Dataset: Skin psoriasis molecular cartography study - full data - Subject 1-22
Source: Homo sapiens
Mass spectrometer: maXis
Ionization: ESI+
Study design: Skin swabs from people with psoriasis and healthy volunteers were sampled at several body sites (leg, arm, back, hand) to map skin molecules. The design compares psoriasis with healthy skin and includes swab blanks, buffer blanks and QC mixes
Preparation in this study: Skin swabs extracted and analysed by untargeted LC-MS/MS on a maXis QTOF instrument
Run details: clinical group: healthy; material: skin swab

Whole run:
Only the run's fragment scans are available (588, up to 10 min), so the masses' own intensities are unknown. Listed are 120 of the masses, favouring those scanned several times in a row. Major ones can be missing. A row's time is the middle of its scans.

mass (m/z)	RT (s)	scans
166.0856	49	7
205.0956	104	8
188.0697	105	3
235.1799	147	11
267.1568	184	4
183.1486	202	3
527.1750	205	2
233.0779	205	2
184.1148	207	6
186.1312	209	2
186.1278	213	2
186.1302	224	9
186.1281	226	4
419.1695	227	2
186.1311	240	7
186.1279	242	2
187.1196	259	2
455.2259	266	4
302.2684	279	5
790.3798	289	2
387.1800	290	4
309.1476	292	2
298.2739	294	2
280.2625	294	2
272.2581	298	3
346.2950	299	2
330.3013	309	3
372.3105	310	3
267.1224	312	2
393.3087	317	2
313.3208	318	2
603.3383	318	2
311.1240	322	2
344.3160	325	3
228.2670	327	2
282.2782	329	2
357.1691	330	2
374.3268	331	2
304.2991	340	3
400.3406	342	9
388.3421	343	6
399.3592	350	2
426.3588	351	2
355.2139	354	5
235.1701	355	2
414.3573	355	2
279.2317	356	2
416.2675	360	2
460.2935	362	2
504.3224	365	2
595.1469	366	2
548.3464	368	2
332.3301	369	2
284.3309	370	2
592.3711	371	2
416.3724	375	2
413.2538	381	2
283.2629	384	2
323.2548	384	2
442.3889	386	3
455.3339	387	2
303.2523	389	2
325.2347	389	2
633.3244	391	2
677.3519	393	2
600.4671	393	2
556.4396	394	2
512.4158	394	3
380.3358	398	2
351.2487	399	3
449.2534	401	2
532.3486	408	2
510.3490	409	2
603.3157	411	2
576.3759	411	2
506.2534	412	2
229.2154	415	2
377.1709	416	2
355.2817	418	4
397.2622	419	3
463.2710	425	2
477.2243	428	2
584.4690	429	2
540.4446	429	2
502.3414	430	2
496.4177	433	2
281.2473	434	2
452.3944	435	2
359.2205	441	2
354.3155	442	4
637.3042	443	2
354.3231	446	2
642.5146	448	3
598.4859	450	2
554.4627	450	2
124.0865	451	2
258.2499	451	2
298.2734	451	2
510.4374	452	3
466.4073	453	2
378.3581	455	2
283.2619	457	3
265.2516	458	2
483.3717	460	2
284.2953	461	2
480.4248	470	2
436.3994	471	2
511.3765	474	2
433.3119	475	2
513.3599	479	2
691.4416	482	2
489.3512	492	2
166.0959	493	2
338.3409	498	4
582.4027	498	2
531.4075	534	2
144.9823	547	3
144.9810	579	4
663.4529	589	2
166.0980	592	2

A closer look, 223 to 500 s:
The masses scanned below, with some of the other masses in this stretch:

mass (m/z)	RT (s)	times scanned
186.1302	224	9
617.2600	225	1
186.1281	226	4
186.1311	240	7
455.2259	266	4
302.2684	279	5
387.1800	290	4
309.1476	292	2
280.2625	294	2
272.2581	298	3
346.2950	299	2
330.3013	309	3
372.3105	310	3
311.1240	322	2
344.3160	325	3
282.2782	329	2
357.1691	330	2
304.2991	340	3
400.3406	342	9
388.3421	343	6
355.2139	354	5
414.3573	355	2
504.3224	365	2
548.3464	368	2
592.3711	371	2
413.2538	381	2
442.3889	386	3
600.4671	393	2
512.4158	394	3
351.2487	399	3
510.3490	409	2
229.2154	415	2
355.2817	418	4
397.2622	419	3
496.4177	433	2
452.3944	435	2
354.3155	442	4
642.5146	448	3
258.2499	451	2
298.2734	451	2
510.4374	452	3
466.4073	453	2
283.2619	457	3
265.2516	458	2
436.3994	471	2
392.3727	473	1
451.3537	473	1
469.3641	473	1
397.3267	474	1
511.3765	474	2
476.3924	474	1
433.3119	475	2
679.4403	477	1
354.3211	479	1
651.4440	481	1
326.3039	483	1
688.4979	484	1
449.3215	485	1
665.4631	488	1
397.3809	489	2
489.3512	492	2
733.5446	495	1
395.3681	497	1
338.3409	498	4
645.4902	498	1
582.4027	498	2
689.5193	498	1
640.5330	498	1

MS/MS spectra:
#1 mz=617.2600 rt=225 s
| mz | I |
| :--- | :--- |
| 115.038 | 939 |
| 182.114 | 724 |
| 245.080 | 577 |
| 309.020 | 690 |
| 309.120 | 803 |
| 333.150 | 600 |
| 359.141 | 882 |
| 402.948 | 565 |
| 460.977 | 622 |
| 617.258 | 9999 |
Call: Tentative composition C30H42NaO12+. This scan alone may not settle the call.

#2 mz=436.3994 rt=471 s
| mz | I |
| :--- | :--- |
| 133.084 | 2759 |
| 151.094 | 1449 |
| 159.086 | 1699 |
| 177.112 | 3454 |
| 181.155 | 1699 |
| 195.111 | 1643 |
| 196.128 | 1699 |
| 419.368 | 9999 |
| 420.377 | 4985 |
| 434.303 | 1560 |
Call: Composition C24H54NO5+; not identified further. This scan alone may not settle the call.

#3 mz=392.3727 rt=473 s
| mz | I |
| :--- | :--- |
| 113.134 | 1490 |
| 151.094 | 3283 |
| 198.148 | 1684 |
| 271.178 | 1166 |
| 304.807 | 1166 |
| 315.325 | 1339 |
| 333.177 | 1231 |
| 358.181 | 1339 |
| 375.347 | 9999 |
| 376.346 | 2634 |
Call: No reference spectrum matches. No formula scored well. Losses from the precursor: NH3 to 375.347.

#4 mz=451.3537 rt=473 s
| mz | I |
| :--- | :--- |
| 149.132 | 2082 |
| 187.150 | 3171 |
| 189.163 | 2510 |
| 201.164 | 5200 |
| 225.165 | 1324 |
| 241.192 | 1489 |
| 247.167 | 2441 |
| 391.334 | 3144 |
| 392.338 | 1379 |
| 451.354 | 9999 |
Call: Composition C31H47O2+; not identified further. This scan alone may not settle the call.

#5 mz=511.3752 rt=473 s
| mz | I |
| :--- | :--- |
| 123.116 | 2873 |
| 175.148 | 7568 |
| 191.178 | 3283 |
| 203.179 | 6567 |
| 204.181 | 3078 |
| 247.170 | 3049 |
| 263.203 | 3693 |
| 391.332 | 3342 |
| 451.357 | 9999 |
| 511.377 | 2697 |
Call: Assigned product ions: 451.357 C31H47O2+, 203.179 C15H23+, 191.178 C14H23+, 175.148 C13H19+. Tentative composition C33H51O4+. Confidence 0.80.

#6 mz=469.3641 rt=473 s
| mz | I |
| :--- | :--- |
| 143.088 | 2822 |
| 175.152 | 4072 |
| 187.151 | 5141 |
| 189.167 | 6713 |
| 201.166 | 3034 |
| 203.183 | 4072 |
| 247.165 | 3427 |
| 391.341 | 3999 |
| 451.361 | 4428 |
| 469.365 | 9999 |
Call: Composition C31H49O3+; not identified further. This scan alone may not settle the call. Some main peaks are unassigned, so the spectrum may be mixed.

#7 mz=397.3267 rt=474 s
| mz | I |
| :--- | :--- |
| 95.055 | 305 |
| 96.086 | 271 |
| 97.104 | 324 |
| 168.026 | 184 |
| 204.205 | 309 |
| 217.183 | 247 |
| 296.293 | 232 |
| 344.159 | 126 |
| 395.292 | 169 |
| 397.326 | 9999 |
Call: Tentative composition C22H46NaO4+. Another ion of the same compound would help confirm this.

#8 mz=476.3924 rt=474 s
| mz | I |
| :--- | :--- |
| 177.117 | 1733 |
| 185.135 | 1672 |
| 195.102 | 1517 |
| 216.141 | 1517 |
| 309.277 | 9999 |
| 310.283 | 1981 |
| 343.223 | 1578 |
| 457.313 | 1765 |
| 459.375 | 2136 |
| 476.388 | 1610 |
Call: Tentative composition C26H54NO6+. Some main peaks are unassigned, so the spectrum may be mixed.

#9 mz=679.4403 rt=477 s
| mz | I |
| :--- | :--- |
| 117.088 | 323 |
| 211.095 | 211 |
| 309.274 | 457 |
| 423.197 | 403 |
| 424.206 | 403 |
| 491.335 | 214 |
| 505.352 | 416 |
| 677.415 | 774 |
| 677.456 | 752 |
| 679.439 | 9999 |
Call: Composition C36H64NaO10+; not identified further. This scan alone may not settle the call.

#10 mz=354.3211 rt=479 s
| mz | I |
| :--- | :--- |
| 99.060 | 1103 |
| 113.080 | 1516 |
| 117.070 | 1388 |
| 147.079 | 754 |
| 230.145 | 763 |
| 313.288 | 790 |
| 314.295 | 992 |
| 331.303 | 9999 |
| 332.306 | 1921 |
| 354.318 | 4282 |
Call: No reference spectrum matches. No formula scored well. By mass alone: 117.070 C9H9+.

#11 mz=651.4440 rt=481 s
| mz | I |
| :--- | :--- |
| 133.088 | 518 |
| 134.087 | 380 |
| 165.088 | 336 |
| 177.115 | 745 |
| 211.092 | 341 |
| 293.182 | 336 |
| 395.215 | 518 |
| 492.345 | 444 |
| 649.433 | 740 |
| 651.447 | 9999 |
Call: Tentative composition C35H64NaO9+. Another ion of the same compound would help confirm this.

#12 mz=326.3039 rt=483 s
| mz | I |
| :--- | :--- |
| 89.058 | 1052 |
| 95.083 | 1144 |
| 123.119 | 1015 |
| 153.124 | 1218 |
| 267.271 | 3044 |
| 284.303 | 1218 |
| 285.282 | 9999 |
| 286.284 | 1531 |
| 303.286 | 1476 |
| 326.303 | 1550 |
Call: Composition C20H40NO2+; not identified further. This scan alone may not settle the call. Some main peaks are unassigned, so the spectrum may be mixed.

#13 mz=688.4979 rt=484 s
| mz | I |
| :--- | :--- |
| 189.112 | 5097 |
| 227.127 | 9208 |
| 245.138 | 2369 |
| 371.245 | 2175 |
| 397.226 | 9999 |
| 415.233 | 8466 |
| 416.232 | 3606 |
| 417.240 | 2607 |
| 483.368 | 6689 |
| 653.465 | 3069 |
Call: Composition C37H70NO10+; not identified further. Confidence 0.93. Class: Glycerolipids. This scan alone may not settle the call.

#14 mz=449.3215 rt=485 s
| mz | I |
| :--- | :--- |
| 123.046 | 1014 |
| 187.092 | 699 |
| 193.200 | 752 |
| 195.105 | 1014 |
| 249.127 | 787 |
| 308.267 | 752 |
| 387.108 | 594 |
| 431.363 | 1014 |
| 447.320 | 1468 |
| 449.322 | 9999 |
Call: Tentative composition C25H46NaO5+. Another ion of the same compound would help confirm this.

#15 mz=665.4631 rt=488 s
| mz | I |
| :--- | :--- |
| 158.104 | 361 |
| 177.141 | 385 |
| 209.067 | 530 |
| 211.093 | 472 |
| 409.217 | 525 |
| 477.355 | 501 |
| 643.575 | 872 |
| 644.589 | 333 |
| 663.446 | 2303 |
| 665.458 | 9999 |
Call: Tentative composition C36H66NaO9+. Another ion of the same compound would help confirm this.

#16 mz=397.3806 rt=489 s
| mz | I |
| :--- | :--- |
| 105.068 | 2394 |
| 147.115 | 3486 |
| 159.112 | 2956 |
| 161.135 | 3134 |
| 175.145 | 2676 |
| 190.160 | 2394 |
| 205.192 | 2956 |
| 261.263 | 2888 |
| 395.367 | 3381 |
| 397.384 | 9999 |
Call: Tentative composition C29H49+. This scan alone may not settle the call. Some main peaks are unassigned, so the spectrum may be mixed.

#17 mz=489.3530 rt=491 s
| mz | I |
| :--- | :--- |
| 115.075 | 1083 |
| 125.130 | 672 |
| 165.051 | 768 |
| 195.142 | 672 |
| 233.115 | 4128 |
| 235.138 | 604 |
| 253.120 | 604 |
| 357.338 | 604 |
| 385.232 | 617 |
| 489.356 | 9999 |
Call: Tentative composition C30H49O5+. This scan alone may not settle the call. Confidence 0.70.

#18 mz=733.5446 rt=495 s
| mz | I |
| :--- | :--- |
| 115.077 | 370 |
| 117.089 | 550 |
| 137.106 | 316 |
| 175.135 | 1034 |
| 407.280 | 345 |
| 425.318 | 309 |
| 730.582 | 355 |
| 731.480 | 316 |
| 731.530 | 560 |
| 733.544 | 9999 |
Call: Tentative composition C38H78NaO11+. Another ion of the same compound would help confirm this.

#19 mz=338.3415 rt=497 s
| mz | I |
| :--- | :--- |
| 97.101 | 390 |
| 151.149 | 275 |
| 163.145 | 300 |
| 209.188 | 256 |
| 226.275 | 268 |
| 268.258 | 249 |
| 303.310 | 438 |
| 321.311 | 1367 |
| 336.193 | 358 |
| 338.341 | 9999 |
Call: Fragment formulas: 151.149 C11H19+, 97.101 C7H13+. Composition C22H44NO+; not identified further.

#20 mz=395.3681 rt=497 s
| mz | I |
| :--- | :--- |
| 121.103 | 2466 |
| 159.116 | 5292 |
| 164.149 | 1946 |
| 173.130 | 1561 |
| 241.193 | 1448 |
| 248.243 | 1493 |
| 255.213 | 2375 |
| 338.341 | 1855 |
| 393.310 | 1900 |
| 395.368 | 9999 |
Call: Composition C29H47+; not identified further. This scan alone may not settle the call. Some main peaks are unassigned, so the spectrum may be mixed.

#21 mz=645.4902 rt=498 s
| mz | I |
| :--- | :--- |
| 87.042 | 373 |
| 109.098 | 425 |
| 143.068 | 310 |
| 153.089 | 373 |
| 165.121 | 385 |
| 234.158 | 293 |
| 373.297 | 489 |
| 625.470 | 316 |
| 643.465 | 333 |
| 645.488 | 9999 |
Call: Tentative composition C34H70NaO9+. Another ion of the same compound would help confirm this.

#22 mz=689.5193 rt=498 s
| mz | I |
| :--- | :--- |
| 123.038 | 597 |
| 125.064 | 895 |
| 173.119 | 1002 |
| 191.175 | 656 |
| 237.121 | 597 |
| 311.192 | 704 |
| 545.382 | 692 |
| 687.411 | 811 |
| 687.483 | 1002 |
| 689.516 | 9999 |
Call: Tentative composition C36H74NaO10+. Another ion of the same compound would help confirm this.

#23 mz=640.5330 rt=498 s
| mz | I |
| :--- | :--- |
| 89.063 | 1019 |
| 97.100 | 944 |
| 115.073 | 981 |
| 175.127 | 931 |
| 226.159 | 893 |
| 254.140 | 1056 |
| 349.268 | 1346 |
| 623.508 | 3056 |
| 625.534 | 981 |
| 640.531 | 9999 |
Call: Tentative composition C34H74NO9+. This scan alone may not settle the call.

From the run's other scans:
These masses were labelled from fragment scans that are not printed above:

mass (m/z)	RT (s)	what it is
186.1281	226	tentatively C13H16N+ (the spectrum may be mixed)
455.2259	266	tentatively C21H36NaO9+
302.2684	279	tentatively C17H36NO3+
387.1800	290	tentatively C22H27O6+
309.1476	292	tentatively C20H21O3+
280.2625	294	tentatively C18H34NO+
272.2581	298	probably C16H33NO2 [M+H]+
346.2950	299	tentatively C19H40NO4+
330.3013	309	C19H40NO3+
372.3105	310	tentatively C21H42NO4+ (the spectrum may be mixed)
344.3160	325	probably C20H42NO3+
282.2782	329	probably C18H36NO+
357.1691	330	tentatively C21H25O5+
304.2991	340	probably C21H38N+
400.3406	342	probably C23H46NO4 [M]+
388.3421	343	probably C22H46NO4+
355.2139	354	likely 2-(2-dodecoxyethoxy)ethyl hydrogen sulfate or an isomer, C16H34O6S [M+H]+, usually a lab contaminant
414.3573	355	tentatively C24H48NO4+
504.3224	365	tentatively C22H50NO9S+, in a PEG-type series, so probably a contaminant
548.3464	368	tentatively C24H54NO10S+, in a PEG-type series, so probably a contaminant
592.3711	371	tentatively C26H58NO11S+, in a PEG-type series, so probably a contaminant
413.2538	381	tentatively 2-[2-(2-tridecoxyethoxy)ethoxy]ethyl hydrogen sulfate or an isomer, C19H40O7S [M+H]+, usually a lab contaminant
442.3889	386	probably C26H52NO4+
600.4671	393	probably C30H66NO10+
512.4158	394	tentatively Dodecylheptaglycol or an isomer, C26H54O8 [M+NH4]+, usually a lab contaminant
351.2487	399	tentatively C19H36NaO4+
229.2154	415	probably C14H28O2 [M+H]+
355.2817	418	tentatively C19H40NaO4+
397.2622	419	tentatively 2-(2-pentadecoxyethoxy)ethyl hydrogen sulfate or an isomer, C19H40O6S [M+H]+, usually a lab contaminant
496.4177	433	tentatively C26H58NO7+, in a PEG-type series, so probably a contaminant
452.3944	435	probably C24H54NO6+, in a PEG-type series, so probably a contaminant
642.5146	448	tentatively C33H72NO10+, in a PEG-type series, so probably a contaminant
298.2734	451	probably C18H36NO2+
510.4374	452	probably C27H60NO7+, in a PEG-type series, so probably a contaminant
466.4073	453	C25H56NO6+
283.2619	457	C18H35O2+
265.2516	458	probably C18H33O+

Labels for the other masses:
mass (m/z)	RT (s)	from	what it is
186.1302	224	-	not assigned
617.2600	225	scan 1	tentatively C30H42NaO12+
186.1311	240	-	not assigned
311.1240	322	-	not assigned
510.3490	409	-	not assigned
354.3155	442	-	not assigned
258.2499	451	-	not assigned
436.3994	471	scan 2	probably C24H54NO5+, in a PEG-type series, so probably a contaminant
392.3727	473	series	probably an ethoxylated polymer, one of a series 44.026 Da apart in neutral mass
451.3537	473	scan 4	probably C31H47O2+
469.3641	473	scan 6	probably C31H49O3+ (the spectrum may be mixed)
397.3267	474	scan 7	tentatively C22H46NaO4+
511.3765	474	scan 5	tentatively C33H51O4+
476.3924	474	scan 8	tentatively C26H54NO6+ (the spectrum may be mixed)
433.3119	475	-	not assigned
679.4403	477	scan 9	probably C36H64NaO10+
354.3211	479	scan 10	not assigned
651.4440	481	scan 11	tentatively C35H64NaO9+
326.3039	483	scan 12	probably C20H40NO2+ (the spectrum may be mixed)
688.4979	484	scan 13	probably C37H70NO10+
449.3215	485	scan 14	tentatively C25H46NaO5+
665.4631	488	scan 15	tentatively C36H66NaO9+
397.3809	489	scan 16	tentatively C29H49+ (the spectrum may be mixed)
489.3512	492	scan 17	tentatively C30H49O5+
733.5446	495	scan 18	tentatively C38H78NaO11+
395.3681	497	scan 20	probably C29H47+ (the spectrum may be mixed)
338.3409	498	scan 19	probably C22H44NO+
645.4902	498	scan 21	tentatively C34H70NaO9+
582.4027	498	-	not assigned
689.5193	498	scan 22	tentatively C36H74NaO10+
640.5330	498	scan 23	tentatively C34H74NO9+